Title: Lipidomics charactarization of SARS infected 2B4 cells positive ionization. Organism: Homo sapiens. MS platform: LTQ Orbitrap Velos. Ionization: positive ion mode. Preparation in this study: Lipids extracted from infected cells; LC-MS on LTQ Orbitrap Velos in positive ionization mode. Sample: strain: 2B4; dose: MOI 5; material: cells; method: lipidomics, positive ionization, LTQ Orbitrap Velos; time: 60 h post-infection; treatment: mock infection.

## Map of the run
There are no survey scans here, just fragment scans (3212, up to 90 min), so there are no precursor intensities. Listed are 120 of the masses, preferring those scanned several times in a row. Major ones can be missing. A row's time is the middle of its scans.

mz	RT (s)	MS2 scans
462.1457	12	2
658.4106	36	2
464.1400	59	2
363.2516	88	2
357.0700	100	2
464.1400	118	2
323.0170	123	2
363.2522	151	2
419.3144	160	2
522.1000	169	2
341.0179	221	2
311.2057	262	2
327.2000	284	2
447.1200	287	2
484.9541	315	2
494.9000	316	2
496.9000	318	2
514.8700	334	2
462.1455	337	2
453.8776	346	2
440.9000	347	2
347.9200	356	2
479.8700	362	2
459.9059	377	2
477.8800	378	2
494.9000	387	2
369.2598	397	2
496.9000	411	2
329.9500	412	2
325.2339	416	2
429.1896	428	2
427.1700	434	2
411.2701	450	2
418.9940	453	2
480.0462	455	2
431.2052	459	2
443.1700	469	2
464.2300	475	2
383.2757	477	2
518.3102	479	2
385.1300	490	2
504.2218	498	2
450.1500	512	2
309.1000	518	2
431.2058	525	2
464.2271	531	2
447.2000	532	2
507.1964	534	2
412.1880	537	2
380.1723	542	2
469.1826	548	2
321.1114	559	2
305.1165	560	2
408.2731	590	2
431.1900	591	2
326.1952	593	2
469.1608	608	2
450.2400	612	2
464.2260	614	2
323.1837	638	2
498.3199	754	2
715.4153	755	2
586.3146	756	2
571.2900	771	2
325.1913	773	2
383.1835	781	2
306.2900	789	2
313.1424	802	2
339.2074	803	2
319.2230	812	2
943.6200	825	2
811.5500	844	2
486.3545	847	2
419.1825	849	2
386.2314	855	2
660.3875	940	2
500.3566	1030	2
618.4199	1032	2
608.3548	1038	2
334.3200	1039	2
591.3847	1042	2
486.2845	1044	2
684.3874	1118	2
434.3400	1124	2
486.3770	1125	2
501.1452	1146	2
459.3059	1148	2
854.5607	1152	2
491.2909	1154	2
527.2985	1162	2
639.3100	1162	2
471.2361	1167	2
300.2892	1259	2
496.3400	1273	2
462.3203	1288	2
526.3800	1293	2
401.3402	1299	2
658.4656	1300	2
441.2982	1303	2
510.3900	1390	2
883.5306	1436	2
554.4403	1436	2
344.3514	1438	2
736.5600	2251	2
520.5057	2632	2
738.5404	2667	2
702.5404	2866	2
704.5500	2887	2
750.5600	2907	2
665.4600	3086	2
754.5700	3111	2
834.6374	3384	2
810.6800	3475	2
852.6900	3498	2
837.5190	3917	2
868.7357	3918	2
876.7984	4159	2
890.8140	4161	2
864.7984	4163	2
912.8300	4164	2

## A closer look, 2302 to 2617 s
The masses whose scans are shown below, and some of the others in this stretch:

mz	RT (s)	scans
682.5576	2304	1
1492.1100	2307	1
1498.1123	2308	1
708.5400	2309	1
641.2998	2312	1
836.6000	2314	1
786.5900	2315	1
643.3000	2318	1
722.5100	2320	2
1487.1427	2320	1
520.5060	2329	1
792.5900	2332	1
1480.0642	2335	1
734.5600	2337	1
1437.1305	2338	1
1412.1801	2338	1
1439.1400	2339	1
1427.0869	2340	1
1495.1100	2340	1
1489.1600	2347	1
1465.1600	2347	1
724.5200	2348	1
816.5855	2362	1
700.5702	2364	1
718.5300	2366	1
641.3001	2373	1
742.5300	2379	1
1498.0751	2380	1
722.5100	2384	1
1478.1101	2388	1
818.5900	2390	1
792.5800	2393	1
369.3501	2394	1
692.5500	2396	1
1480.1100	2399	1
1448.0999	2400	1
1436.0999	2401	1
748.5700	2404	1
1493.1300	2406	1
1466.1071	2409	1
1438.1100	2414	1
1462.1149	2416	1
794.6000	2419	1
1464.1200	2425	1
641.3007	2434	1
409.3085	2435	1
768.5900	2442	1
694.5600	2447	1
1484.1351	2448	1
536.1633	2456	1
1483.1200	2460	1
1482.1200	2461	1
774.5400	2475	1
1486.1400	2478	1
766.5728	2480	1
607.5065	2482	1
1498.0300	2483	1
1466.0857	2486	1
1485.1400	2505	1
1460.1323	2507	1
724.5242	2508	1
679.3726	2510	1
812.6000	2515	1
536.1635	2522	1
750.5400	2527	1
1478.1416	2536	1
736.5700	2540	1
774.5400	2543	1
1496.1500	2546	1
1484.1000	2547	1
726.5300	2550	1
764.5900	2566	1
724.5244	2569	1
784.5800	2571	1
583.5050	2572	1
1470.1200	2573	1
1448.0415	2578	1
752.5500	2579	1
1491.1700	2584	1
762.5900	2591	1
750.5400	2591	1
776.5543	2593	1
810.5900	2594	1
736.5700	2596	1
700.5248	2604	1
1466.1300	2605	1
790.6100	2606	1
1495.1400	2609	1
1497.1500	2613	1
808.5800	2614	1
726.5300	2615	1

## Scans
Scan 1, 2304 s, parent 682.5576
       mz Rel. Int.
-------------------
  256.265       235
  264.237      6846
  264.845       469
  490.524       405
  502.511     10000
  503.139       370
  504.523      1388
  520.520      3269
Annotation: Likely inorganic or metal-containing ion.

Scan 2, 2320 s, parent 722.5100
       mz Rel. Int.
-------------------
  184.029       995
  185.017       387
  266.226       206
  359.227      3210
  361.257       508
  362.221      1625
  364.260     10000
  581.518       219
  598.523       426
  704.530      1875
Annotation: Ion formula probably C41H73NO7P+.

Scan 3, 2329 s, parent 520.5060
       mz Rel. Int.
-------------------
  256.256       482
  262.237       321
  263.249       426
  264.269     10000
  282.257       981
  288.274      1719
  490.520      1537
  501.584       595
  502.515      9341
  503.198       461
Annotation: Lipid: Cer 18:1;O2/16:0 (C34H67NO3, [M+H-H2O]+).
Peak assignments:
264.269 C18H34N+

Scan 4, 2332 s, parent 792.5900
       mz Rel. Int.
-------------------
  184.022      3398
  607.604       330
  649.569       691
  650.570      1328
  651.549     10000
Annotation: Ion formula probably C46H83NO7P+. A better scan would help confirm this.

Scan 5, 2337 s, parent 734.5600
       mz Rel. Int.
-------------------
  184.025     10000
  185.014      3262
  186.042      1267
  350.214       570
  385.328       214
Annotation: Candidate ion formulas, none certain: C40H81NO8P+ 0.14.

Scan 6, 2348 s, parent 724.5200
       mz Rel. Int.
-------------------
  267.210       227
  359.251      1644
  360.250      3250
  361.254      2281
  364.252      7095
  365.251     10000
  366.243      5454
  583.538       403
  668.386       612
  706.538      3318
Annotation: Candidate ion formulas, none certain: C41H75NO7P+ 0.12.

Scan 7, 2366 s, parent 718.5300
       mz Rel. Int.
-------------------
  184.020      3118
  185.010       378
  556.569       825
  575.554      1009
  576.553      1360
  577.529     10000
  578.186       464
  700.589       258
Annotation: Candidate ion formulas, none certain: C39H77NO8P+ 0.15.

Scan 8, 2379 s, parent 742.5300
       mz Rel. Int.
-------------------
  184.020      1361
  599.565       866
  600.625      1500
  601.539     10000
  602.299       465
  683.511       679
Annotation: Ion formula probably C39H78NNaO8P+. A better scan would help confirm this.

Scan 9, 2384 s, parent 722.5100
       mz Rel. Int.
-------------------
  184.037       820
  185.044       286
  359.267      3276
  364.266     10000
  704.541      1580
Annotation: Ion formula probably C41H73NO7P+. A better scan would help confirm this.
Peak assignments:
359.267 C20H40O3P+

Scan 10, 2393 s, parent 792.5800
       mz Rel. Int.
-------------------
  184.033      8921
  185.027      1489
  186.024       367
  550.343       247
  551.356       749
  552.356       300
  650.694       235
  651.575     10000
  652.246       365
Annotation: Ion formula probably C46H83NO7P+. A better scan would help confirm this.
Peak assignments:
651.575 C44H75O3+ (loss of C2H8NO4P)

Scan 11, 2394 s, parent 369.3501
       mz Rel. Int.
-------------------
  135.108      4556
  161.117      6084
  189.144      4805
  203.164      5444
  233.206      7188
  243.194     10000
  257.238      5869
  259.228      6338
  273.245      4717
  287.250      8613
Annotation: Ion formula probably C27H45+. A better scan would help confirm this. Some main peaks are unassigned, so the spectrum may be mixed.

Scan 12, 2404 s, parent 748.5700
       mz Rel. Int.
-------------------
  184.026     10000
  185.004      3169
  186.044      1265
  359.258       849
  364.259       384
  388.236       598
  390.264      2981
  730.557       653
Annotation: Candidate ion formulas, none certain: C42H79NNaO8+ 0.16.

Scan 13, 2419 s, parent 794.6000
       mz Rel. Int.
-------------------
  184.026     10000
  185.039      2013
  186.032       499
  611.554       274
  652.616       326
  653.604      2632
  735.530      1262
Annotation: Ion formula probably C46H85NO7P+. A better scan would help confirm this.
Peak assignments:
735.530 C43H76O7P+ (loss of C3H9N)

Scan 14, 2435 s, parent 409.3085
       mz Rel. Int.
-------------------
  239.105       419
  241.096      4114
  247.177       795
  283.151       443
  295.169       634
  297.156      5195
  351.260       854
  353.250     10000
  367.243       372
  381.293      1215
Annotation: Ion formula probably C28H41O2+. A better scan would help confirm this. Some main peaks are unassigned, so the spectrum may be mixed.

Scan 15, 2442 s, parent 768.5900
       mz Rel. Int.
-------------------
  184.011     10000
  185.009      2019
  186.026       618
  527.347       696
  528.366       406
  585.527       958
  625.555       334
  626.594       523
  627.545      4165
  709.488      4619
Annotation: A weak lead: PC O-36:4, C44H83NO7P, [M]+.
Peak assignments:
527.347 C29H52O6P+
585.527 C39H69O3+ (loss of C5H14NO4P)
627.545 C38H76O4P+ (loss of C6H7NO3)

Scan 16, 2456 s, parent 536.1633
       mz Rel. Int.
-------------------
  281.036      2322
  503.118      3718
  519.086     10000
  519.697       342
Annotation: Likely siloxane background ion. A better scan would help confirm this.

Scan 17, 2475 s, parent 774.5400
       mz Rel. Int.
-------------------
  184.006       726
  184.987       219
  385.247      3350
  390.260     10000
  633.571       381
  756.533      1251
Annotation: Ion formula C45H77NO7P+; adduct and structure open. A better scan would help confirm this.

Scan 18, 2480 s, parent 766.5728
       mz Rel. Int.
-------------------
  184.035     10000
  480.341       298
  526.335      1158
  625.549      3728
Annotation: Ion formula probably C44H81NO7P+. A better scan would help confirm this.
Peak assignments:
184.035 C4H11NO5P+

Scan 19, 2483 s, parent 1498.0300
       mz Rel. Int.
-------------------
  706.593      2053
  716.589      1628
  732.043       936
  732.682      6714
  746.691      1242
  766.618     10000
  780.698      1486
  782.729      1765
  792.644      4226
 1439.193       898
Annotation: Ion formula probably C83H152NO17P2+. The selected precursor is its M+1 isotope peak.

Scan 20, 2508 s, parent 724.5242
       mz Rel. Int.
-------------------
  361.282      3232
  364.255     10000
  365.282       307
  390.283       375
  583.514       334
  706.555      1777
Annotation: Ion formula probably C41H75NO7P+.

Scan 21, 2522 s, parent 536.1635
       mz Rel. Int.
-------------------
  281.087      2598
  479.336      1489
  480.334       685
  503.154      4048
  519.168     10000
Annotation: Likely siloxane background ion. A better scan would help confirm this.

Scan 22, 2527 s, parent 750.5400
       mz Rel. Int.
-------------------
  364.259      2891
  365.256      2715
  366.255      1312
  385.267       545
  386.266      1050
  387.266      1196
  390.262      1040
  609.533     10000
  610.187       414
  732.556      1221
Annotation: Ion formula probably C43H77NO7P+. A better scan would help confirm this.
Peak assignments:
390.262 C23H36NO4+
609.533 C38H74O3P+ (loss of C5H3NO4)

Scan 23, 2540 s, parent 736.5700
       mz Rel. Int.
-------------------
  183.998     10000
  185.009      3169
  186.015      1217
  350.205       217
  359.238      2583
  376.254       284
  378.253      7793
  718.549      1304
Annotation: Candidate ion formulas, none certain: C40H84NO6P2+ 0.10.

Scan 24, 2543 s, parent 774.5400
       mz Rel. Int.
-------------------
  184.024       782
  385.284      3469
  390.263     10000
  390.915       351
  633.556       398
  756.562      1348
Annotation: Ion formula probably C45H77NO7P+. A better scan would help confirm this.
Peak assignments:
390.263 C23H36NO4+

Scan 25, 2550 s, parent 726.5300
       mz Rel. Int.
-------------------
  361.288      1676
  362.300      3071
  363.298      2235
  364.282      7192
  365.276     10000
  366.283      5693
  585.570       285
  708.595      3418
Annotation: Candidate ion formulas, none certain: C44H72NO7+ 0.17.

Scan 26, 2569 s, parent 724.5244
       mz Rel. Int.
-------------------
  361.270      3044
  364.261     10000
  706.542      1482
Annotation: Ion formula probably C41H75NO7P+. Class: Glycerophospholipids.
Peak assignments:
361.270 C23H37O3+

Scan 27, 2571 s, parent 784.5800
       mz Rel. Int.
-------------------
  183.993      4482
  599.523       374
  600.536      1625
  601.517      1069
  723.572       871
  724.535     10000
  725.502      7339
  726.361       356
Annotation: Likely formula C44H82NO8P ([M+H]+, ion C44H83NO8P+). A better scan would help confirm this.
Peak assignments:
600.536 C39H70NO3+ (loss of C5H13O5P)
601.517 C39H69O4+ (loss of C5H14NO4P)
725.502 C41H74O8P+ (loss of C3H9N)

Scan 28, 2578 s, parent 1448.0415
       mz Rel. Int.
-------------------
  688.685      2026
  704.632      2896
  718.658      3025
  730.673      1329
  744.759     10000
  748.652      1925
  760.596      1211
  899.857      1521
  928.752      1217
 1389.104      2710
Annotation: Ion formula probably C82H149N2O14P2+. Another ion of the same compound would help confirm this. Some main peaks are unassigned, so the spectrum may be mixed.

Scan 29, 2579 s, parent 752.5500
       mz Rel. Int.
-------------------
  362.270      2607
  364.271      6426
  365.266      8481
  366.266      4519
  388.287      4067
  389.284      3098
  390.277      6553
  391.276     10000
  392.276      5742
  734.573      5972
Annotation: Candidate ion formulas, none certain: C43H79NO7P+ 0.12.

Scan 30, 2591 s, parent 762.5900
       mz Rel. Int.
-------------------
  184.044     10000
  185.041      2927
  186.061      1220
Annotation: Ion formula probably C42H85NO8P+. A better scan would help confirm this.

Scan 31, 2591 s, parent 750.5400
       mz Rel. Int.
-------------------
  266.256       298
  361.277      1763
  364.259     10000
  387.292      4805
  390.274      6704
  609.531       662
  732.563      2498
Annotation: Ion formula C43H77NO7P+; adduct and structure open. Class: Glycerophospholipids.
Peak assignments:
390.274 C20H41NO4P+

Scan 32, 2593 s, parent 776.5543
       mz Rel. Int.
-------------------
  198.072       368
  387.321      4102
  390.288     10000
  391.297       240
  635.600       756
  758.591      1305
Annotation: Ion formula probably C45H79NO7P+. A better scan would help confirm this.

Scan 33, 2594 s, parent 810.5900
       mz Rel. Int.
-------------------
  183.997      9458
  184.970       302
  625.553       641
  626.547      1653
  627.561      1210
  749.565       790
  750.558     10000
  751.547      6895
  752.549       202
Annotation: Probably PC 38:4, C46H84NO8P, as [M+H]+.
Peak assignments:
625.553 C42H73O3+ (loss of C4H12NO5P)

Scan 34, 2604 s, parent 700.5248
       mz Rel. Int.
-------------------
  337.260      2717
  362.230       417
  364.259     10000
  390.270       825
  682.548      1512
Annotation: Ion formula C39H75NO7P+; adduct and structure open. Class: Glycerophospholipids. A better scan would help confirm this.
Peak assignments:
362.230 C21H32NO4+

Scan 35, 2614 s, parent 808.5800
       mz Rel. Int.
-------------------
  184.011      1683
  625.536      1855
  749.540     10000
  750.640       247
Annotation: Ion formula probably C44H84NNaO8P+. A better scan would help confirm this.
Peak assignments:
184.011 C5H8NNaO3P+

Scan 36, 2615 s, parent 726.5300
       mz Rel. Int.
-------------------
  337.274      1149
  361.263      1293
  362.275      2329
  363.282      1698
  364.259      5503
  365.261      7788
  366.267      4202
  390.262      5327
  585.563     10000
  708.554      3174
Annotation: Ion formula probably C41H75NO7P+. The selected precursor is its M+2 isotope peak.

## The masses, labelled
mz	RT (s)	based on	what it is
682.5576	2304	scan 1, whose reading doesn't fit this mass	not assigned
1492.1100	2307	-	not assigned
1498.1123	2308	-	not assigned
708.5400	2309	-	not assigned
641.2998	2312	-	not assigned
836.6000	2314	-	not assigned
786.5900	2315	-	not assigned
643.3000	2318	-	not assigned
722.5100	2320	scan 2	tentatively C41H73NO7P+
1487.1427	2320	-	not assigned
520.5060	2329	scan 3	Cer 18:1;O2/16:0, C34H67NO3 [M+H-H2O]+
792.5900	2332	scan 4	tentatively C46H83NO7P+
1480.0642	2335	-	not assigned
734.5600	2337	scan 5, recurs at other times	not assigned (perhaps background, or a peak's tail)
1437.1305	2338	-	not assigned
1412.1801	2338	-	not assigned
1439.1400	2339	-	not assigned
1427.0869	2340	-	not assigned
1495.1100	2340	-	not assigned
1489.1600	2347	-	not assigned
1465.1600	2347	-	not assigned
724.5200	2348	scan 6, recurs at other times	not assigned (perhaps background, or a peak's tail)
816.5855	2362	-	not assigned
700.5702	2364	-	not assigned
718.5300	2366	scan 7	not assigned
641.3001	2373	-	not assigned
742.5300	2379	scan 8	tentatively C39H78NNaO8P+
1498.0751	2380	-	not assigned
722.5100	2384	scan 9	tentatively C41H73NO7P+
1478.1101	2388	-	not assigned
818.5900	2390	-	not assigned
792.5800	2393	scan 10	tentatively C46H83NO7P+
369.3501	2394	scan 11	tentatively C27H45+ (the spectrum may be mixed)
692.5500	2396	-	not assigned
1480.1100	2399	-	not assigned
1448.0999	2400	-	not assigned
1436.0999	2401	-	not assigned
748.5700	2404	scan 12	not assigned
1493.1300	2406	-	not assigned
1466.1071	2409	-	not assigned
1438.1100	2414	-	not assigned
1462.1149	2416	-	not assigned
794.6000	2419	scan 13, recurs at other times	tentatively C46H85NO7P+ (perhaps background, or a peak's tail)
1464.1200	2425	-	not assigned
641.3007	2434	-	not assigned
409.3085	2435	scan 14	tentatively C28H41O2+ (the spectrum may be mixed)
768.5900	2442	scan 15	tentatively PC O-36:4, C44H83NO7P [M]+
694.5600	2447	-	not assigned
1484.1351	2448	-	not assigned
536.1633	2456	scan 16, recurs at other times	probably a siloxane background ion (perhaps background, or a peak's tail)
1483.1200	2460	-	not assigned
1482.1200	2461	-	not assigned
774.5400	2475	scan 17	probably C45H77NO7P+
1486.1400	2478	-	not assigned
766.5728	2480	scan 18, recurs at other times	tentatively C44H81NO7P+ (perhaps background, or a peak's tail)
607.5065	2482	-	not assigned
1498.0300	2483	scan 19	perhaps an isotope peak of C83H152NO17P2+
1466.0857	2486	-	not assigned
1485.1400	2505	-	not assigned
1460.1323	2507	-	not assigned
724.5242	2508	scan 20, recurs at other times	tentatively C41H75NO7P+ (perhaps background, or a peak's tail)
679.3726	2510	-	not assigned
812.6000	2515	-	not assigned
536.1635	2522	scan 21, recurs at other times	probably a siloxane background ion (perhaps background, or a peak's tail)
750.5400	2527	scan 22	tentatively C43H77NO7P+
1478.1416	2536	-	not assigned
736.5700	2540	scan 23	not assigned
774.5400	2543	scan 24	tentatively C45H77NO7P+
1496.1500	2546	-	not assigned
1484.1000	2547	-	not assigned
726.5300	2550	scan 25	not assigned
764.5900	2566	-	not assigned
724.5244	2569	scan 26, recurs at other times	tentatively C41H75NO7P+ (perhaps background, or a peak's tail)
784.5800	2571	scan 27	probably C44H82NO8P [M+H]+
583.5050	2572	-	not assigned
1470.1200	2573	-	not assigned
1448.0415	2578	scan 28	tentatively C82H149N2O14P2+ (the spectrum may be mixed)
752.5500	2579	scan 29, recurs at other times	not assigned (perhaps background, or a peak's tail)
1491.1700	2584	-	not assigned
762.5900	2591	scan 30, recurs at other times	tentatively C42H85NO8P+ (perhaps background, or a peak's tail)
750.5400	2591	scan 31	C43H77NO7P+
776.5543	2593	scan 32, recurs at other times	tentatively C45H79NO7P+ (perhaps background, or a peak's tail)
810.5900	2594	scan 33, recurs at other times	likely PC 38:4, C46H84NO8P [M+H]+ (perhaps background, or a peak's tail)
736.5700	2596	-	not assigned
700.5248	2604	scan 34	probably C39H75NO7P+
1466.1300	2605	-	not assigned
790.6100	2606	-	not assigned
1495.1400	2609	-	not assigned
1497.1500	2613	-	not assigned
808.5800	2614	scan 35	tentatively C44H84NNaO8P+
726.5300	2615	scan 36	perhaps an isotope peak of C41H75NO7P+